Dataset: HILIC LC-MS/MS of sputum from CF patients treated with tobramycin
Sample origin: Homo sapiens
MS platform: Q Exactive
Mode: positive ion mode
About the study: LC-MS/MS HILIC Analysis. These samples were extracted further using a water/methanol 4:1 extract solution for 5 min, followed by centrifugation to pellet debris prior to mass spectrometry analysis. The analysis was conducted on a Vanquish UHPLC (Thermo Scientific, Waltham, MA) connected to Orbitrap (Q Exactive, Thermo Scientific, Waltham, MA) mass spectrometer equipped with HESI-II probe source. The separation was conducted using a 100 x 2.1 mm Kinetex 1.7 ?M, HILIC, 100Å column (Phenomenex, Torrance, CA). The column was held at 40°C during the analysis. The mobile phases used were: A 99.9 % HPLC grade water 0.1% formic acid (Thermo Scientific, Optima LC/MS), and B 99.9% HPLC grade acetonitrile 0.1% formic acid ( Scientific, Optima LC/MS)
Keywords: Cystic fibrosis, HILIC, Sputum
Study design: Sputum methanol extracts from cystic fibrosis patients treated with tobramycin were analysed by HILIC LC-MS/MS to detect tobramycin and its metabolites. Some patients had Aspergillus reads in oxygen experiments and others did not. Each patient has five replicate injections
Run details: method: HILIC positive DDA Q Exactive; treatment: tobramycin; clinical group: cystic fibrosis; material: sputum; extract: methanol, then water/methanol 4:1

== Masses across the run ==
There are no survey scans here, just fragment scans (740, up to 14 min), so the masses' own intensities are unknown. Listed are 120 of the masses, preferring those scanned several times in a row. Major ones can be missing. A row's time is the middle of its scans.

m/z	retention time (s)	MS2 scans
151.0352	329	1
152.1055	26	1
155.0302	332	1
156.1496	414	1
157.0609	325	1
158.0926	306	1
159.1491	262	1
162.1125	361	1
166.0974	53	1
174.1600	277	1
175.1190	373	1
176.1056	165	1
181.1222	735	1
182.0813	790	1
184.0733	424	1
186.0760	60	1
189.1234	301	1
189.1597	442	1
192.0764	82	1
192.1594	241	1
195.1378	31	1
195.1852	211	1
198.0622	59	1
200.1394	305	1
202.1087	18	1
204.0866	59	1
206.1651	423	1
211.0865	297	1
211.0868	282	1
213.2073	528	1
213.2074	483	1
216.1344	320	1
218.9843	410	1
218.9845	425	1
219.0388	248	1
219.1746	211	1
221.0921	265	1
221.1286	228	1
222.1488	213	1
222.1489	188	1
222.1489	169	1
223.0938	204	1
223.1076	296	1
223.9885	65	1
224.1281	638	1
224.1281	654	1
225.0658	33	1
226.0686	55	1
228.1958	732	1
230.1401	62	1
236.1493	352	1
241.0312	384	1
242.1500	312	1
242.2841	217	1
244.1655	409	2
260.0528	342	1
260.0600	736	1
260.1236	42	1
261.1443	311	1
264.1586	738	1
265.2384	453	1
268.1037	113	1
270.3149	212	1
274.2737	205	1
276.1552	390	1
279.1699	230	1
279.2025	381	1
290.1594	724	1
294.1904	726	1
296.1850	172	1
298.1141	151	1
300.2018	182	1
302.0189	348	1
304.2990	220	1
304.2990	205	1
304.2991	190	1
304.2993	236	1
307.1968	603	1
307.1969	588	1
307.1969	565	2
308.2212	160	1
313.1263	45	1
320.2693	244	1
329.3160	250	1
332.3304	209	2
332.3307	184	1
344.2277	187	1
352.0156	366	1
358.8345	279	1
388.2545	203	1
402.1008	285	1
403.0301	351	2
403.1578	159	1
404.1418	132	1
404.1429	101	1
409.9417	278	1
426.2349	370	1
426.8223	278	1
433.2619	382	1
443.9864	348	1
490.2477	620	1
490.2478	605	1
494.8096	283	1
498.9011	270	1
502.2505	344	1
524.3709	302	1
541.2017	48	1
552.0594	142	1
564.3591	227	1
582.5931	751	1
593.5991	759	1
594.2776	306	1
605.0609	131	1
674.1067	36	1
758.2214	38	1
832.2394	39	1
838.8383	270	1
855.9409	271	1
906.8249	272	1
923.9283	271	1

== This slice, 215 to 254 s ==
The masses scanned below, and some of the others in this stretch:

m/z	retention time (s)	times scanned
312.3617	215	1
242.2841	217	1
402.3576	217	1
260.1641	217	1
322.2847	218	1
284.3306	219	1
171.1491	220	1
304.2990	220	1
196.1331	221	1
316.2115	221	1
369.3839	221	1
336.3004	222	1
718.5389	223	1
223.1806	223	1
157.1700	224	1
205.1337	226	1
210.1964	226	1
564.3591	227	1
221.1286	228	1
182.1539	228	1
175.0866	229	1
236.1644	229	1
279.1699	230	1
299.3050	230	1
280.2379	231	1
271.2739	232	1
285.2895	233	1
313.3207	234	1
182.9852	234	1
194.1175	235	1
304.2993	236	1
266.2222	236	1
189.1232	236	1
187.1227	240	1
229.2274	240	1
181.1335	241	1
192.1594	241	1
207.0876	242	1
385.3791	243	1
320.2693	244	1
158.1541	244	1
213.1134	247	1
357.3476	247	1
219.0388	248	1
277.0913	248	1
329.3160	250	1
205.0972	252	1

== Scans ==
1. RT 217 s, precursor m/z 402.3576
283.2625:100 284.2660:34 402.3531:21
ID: Composition C23H48NO4+; not identified further. Estimated probability 0.95.
Assigned peaks: 283.2625 = C18H35O2+; 402.3531 = precursor

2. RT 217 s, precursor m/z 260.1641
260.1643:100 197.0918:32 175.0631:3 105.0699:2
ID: Composition C16H22NO2+; not identified further. A better scan would help confirm this.

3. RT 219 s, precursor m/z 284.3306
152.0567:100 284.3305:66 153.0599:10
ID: Tentative composition C19H42N+. Some main peaks are unassigned, so the spectrum may be mixed.

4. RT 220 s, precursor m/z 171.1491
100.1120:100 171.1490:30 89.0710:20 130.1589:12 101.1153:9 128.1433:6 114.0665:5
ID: Likely formula C9H18N2O ([M+H]+, ion C9H19N2O+). A better scan would help confirm this. Estimated probability 0.85.
Assigned peaks: 89.0710 = C3H9N2O+ (loss of C6H10); 100.1120 = C6H14N+ (loss of C3H5NO); 128.1433 = C8H18N+ (loss of HNCO); 171.1490 = precursor
Chance of each structure for C9H18N2O [M+H]+: 1-Cyclohexyl-3-ethylurea, CCNC(=O)NC1CCCCC1: 0.07; 2-amino-N-cyclohexylpropanamide, CC(N)C(=O)NC1CCCCC1: 0.04; 1-(3-cyclopropylpropyl)-3-ethylurea, CCNC(=O)NCCCC1CC1: 0.03; something else: 0.86

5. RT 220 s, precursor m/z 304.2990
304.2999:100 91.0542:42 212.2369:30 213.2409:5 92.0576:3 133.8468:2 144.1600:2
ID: [M]+ of C21H38N: Benzododecinium, CCCCCCCCCCCC[N+](C)(C)Cc1ccccc1, or an isomer much like it. Estimated probability 0.95.
Assigned peaks: 91.0542 = C7H7+; 212.2369 = C14H30N+ (loss of C7H8); 304.2999 = precursor

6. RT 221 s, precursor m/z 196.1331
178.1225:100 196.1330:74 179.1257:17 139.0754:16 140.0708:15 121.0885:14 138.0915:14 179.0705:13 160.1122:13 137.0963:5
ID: Composition C11H18NO2+; not identified further. Estimated probability 1.00.
Assigned peaks: 121.0885 = C8H11N+•; 137.0963 = C9H13O+ (loss of C2H5NO); 138.0915 = C8H12NO+ (loss of C3H6O); 139.0754 = C8H11O2+ (loss of C3H7N); 140.0708 = C7H10NO2+ (loss of C4H8); 160.1122 = C11H14N+ (loss of 2 H2O); 178.1225 = C11H16NO+ (loss of H2O); 196.1330 = precursor

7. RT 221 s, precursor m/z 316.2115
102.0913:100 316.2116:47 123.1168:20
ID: Likely formula C16H29NO5 ([M+H]+, ion C16H30NO5+). Estimated probability 0.90.
Assigned peaks: 102.0913 = C5H12NO+; 123.1168 = C9H15+; 316.2116 = precursor
Chance of each structure for C16H29NO5 [M+H]+: COC(=O)CCC(=O)OCCN1C(C)(C)CC(O)CC1(C)C: 0.11; CC1(C)CC(OC(=O)CCCC(=O)O)CC(C)(C)N1CCO (in silico): 0.03; COC(=O)CCC(=O)OC1CC(C)(C)N(CCO)C(C)(C)C1 (in silico): 0.03; something else: 0.83

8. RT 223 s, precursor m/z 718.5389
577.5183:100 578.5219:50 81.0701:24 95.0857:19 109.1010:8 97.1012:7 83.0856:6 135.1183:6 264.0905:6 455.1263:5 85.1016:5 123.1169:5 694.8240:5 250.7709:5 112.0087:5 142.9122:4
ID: Level 3: PE 34:1 | C39H76NO8P | [M+H]+.
Assigned peaks: 81.0701 = C6H9+; 83.0856 = C6H11+; 85.1016 = C6H13+; 95.0857 = C7H11+; 97.1012 = C7H13+; 109.1010 = C8H13+; 123.1169 = C9H15+; 577.5183 = C37H69O4+

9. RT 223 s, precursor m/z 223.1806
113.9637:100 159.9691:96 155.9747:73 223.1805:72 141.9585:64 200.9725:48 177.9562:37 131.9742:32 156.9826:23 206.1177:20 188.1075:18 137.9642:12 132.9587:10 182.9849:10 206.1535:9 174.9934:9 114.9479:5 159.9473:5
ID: Likely inorganic or metal-containing ion. Estimated probability 0.80.

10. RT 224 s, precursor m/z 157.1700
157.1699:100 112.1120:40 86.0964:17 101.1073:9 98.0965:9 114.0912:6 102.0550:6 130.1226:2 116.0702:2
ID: Composition C9H21N2+; not identified further. Estimated probability 0.98.
Assigned peaks: 86.0964 = C5H12N+ (loss of C4H9N); 98.0965 = C6H12N+ (loss of C3H9N); 101.1073 = C5H13N2+ (loss of C4H8); 112.1120 = C7H14N+ (loss of C2H7N); 157.1699 = precursor

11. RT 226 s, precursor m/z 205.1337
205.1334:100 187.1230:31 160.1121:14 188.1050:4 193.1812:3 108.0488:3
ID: Likely formula C12H16N2O ([M+H]+, ion C12H17N2O+). Estimated probability 0.89.
Assigned peaks: 160.1121 = C11H14N+ (loss of CH3NO); 187.1230 = C12H15N2+ (loss of H2O); 205.1334 = precursor
Chance of each structure for C12H16N2O [M+H]+: 3-(4-amino-3-pyridinyl)cyclohept-2-en-1-ol, Nc1ccncc1C1=CC(O)CCCC1: 0.12; 3-amino-1-(4-methylphenyl)piperidin-2-one, Cc1ccc(N2CCCC(N)C2=O)cc1: 0.06; 3-amino-1-(3-methylphenyl)piperidin-2-one, Cc1cccc(N2CCCC(N)C2=O)c1: 0.05; something else: 0.77

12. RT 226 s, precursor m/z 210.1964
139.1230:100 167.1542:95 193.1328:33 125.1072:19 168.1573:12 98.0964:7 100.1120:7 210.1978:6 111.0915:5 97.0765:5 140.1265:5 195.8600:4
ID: Composition C12H24N3+; not identified further. Estimated probability 0.93.
Assigned peaks: 97.0765 = C5H9N2+; 98.0964 = C6H12N+; 100.1120 = C6H14N+; 111.0915 = C6H11N2+ (loss of C6H13N); 125.1072 = C7H13N2+ (loss of C5H11N); 139.1230 = C8H15N2+ (loss of C4H9N); 167.1542 = C10H19N2+ (loss of C2H5N); 210.1978 = precursor

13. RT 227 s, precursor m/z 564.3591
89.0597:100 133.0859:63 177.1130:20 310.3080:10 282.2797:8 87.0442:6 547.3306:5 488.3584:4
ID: C24H50O13, [M+NH4]+: dodecaethylene glycol or an isomer (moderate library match). O(CCOCCOCCOCCO)CCOCCOCCOCCOCCOCCOCCOCCO.
Assigned peaks: 87.0442 = C4H7O2+; 89.0597 = C4H9O2+; 133.0859 = C6H13O3+; 177.1130 = C8H17O4+; 547.3306 = C24H51O13+ (loss of NH3)

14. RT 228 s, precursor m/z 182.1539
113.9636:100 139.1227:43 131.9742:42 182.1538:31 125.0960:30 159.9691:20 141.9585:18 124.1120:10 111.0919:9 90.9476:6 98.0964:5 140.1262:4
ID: Tentative composition C11H20NO+. Some main peaks are unassigned, so the spectrum may be mixed.

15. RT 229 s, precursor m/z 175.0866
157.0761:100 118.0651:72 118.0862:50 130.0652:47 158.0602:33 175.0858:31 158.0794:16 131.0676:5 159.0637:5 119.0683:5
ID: Likely formula C10H10N2O ([M+H]+, ion C10H11N2O+). Estimated probability 0.97.
Assigned peaks: 118.0651 = C8H8N+ (loss of C2H3NO); 130.0652 = C9H8N+ (loss of CH3NO); 157.0761 = C10H9N2+ (loss of H2O); 158.0602 = C10H8NO+ (loss of NH3); 175.0858 = precursor
Chance of each structure for C10H10N2O [M+H]+: 2-amino-1-(1H-indol-3-yl)ethanone, NCC(=O)c1c[nH]c2ccccc12: 0.33; something else: 0.67

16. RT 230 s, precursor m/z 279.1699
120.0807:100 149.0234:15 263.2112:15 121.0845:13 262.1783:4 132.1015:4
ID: Tentatively Phenylalanylisoleucine, CCC(C)C(NC(=O)C(N)Cc1ccccc1)C(=O)O or a related isomer (C15H22N2O3, [M+H]+). Estimated probability 0.58.
Assigned peaks: 120.0807 = C8H10N+; 132.1015 = C6H14NO2+; 149.0234 = C8H5O3+
Chance of each structure for C15H22N2O3 [M+H]+: Phenylalanylisoleucine, CCC(C)C(NC(=O)C(N)Cc1ccccc1)C(=O)O: 0.11; H-Phe-Leu-OH, CC(C)CC(NC(=O)C(N)Cc1ccccc1)C(=O)O: 0.07; something else: 0.82

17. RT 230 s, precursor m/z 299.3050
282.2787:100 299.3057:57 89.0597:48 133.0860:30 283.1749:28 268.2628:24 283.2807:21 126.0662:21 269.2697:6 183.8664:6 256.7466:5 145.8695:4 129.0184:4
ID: Likely formula C18H38N2O ([M+H]+, ion C18H39N2O+).

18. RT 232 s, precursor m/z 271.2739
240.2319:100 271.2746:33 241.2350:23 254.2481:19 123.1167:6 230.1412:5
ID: Likely formula C16H34N2O ([M+H]+, ion C16H35N2O+). Estimated probability 0.99.
Assigned peaks: 123.1167 = C9H15+; 240.2319 = C15H30NO+ (loss of CH5N); 254.2481 = C16H32NO+ (loss of NH3); 271.2746 = precursor

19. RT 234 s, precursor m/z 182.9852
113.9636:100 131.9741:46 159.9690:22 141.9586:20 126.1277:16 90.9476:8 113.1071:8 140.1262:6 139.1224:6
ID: Likely inorganic or metal-containing ion. Estimated probability 0.80.

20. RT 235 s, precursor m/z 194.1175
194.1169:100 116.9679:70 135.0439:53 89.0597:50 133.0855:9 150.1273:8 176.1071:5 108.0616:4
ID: Tentative composition C11H16NO2+. Estimated probability 0.67.
Assigned peaks: 135.0439 = C8H7O2+ (loss of C3H9N); 150.1273 = C10H16N+ (loss of CO2); 176.1071 = C11H14NO+ (loss of H2O); 194.1169 = precursor

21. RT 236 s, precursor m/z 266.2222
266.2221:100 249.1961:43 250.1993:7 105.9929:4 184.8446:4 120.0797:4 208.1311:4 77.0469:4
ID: Likely formula C15H27N3O ([M+H]+, ion C15H28N3O+). A better scan would help confirm this. Estimated probability 0.82.
Assigned peaks: 249.1961 = C15H25N2O+ (loss of NH3); 266.2221 = precursor

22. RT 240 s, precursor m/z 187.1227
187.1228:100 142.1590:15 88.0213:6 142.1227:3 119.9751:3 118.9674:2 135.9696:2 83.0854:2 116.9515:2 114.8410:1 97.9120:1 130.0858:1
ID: Tentative composition C12H15N2+. A better scan would help confirm this.

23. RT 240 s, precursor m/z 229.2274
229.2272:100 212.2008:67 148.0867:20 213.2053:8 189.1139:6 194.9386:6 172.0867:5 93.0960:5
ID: Likely formula C13H28N2O ([M+H]+, ion C13H29N2O+). Estimated probability 0.92.
Assigned peaks: 212.2008 = C13H26NO+ (loss of NH3); 229.2272 = precursor
Chance of each structure for C13H28N2O [M+H]+: N-(3-aminopropyl)decanamide, CCCCCCCCCC(=O)NCCCN: 0.12; N-(2-aminoethyl)undecanamide, CCCCCCCCCCC(=O)NCCN: 0.06; CCCCCCCNC(=O)CCCCCN (in silico): 0.03; something else: 0.79

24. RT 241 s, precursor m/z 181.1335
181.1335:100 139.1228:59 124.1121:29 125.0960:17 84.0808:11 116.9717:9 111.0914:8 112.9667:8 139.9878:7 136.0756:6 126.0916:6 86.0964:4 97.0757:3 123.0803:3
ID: Composition C10H17N2O+; not identified further. Estimated probability 0.99.
Assigned peaks: 84.0808 = C5H10N+ (loss of C5H7NO); 86.0964 = C5H12N+ (loss of C5H5NO); 97.0757 = C5H9N2+ (loss of C5H8O); 111.0914 = C6H11N2+ (loss of C4H6O); 123.0803 = C8H11O+ (loss of C2H6N2); 124.1121 = C8H14N+ (loss of C2H3NO); 125.0960 = C8H13O+ (loss of C2H4N2); 126.0916 = C7H12NO+ (loss of C3H5N); 136.0756 = C8H10NO+ (loss of C2H7N); 139.1228 = C8H15N2+ (loss of C2H2O); 181.1335 = precursor

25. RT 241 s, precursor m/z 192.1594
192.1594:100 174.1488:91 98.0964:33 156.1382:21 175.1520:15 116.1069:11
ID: Likely Triisopropanolamine, CC(O)CN(CC(C)O)CC(C)O (C9H21NO3, [M+H]+). Estimated probability 0.85.
Assigned peaks: 98.0964 = C6H12N+; 116.1069 = C6H14NO+ (loss of C3H8O2); 156.1382 = C9H18NO+ (loss of 2 H2O); 174.1488 = C9H20NO2+ (loss of H2O); 192.1594 = precursor
Chance of each structure for C9H21NO3 [M+H]+: Triisopropanolamine, CC(O)CN(CC(C)O)CC(C)O: 0.85; something else: 0.15

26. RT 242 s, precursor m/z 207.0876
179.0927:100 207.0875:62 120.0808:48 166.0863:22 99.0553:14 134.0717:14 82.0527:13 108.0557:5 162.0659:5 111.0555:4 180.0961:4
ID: Composition C9H11N4O2+; not identified further. Estimated probability 0.98.
Assigned peaks: 99.0553 = C4H7N2O+; 108.0557 = C5H6N3+ (loss of C4H5NO2); 111.0555 = C5H7N2O+ (loss of C4H4N2O); 120.0808 = C8H10N+ (loss of CHN3O2); 134.0717 = C7H8N3+ (loss of C2H3NO2); 162.0659 = C8H8N3O+ (loss of CH3NO); 179.0927 = C8H11N4O+ (loss of CO); 207.0875 = precursor

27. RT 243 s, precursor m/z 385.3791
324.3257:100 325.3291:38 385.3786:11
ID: Likely formula C23H48N2O2 ([M+H]+, ion C23H49N2O2+). Estimated probability 0.93.
Assigned peaks: 324.3257 = C21H42NO+ (loss of C2H7NO); 385.3786 = precursor
Chance of each structure for C23H48N2O2 [M+H]+: N,N-dimethyl-3-(octadecanoylamino)propan-1-amine oxide, CCCCCCCCCCCCCCCCCC(=O)NCCC[N+](C)(C)[O-]: 0.21; something else: 0.79

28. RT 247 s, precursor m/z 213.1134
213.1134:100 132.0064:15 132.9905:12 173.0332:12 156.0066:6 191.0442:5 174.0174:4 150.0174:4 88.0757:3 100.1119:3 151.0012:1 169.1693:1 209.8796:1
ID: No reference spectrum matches. No formula scored well. Low-mass fragments fit 100.1119 C6H14N+.

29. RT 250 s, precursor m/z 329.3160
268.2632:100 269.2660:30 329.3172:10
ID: Composition C19H41N2O2+; not identified further. Estimated probability 0.98.
Assigned peaks: 268.2632 = C17H34NO+ (loss of C2H7NO); 329.3172 = precursor
Chance of each structure for C19H40N2O2 [M+H]+: N,N-dimethyl-3-(tetradecanoylamino)propan-1-amine oxide, CCCCCCCCCCCCCC(=O)NCCC[N+](C)(C)[O-]: 0.35; something else: 0.65

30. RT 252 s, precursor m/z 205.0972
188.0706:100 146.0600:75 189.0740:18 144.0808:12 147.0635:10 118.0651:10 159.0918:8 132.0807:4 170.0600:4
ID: [M+H]+, C11H12N2O2, NC(Cc1c[nH]c2ccccc12)C(=O)O, Tryptophan [level 2] The isomer O=C(O)CNCc1c[nH]c2ccccc12 fits about as well.
Assigned peaks: 118.0651 = C8H8N+ (loss of C3H5NO2); 132.0807 = C9H10N+ (loss of C2H3NO2); 144.0808 = C10H10N+ (loss of CH3NO2); 146.0600 = C9H8NO+ (loss of C2H5NO); 159.0918 = C10H11N2+ (loss of CH2O2); 170.0600 = C11H8NO+ (loss of H2O + NH3); 188.0706 = C11H10NO2+ (loss of NH3)

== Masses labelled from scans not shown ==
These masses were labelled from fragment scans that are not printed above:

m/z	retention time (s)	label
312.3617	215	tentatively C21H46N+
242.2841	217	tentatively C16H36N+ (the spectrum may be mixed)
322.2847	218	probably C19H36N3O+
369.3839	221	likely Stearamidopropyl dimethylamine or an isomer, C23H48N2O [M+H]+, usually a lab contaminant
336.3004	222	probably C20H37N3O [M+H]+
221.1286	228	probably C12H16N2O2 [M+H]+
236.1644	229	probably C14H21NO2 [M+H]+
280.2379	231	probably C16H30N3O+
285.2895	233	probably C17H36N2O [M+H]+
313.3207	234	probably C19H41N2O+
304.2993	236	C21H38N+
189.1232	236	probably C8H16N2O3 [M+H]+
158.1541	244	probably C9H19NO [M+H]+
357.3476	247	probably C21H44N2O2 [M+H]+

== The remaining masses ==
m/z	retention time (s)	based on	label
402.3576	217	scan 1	C23H48NO4+
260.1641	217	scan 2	probably C16H22NO2+
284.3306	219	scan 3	tentatively C19H42N+ (the spectrum may be mixed)
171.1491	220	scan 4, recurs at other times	probably C9H18N2O [M+H]+ (perhaps background, or a peak's tail)
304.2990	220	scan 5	Benzododecinium or an isomer, C21H38N [M]+, usually a lab contaminant
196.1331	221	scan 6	C11H18NO2+
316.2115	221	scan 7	probably C16H29NO5 [M+H]+
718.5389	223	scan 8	PE 34:1, C39H76NO8P [M+H]+
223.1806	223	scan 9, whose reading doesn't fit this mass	no label
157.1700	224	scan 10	C9H21N2+
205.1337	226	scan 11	probably C12H16N2O [M+H]+
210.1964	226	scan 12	C12H24N3+
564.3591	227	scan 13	tentatively dodecaethylene glycol or an isomer, C24H50O13 [M+NH4]+, usually a lab contaminant
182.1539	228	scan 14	tentatively C11H20NO+ (the spectrum may be mixed)
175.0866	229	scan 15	probably C10H10N2O [M+H]+
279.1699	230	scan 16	tentatively Phenylalanylisoleucine or an isomer, C15H22N2O3 [M+H]+
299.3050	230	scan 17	probably C18H38N2O [M+H]+
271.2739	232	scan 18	probably C16H34N2O [M+H]+
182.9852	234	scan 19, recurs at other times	probably an inorganic or metal-containing ion (perhaps background, or a peak's tail)
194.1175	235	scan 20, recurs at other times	tentatively C11H16NO2+ (perhaps background, or a peak's tail)
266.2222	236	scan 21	probably C15H27N3O [M+H]+
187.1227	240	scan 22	tentatively C12H15N2+
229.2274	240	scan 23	probably C13H28N2O [M+H]+
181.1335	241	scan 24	C10H17N2O+
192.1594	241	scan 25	likely Triisopropanolamine, C9H21NO3 [M+H]+, usually a lab contaminant
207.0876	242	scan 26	C9H11N4O2+
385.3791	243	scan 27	probably C23H48N2O2 [M+H]+
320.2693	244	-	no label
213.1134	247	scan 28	no label
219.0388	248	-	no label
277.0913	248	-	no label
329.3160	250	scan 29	C19H41N2O2+
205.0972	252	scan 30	putatively Tryptophan or an isomer, C11H12N2O2 [M+H]+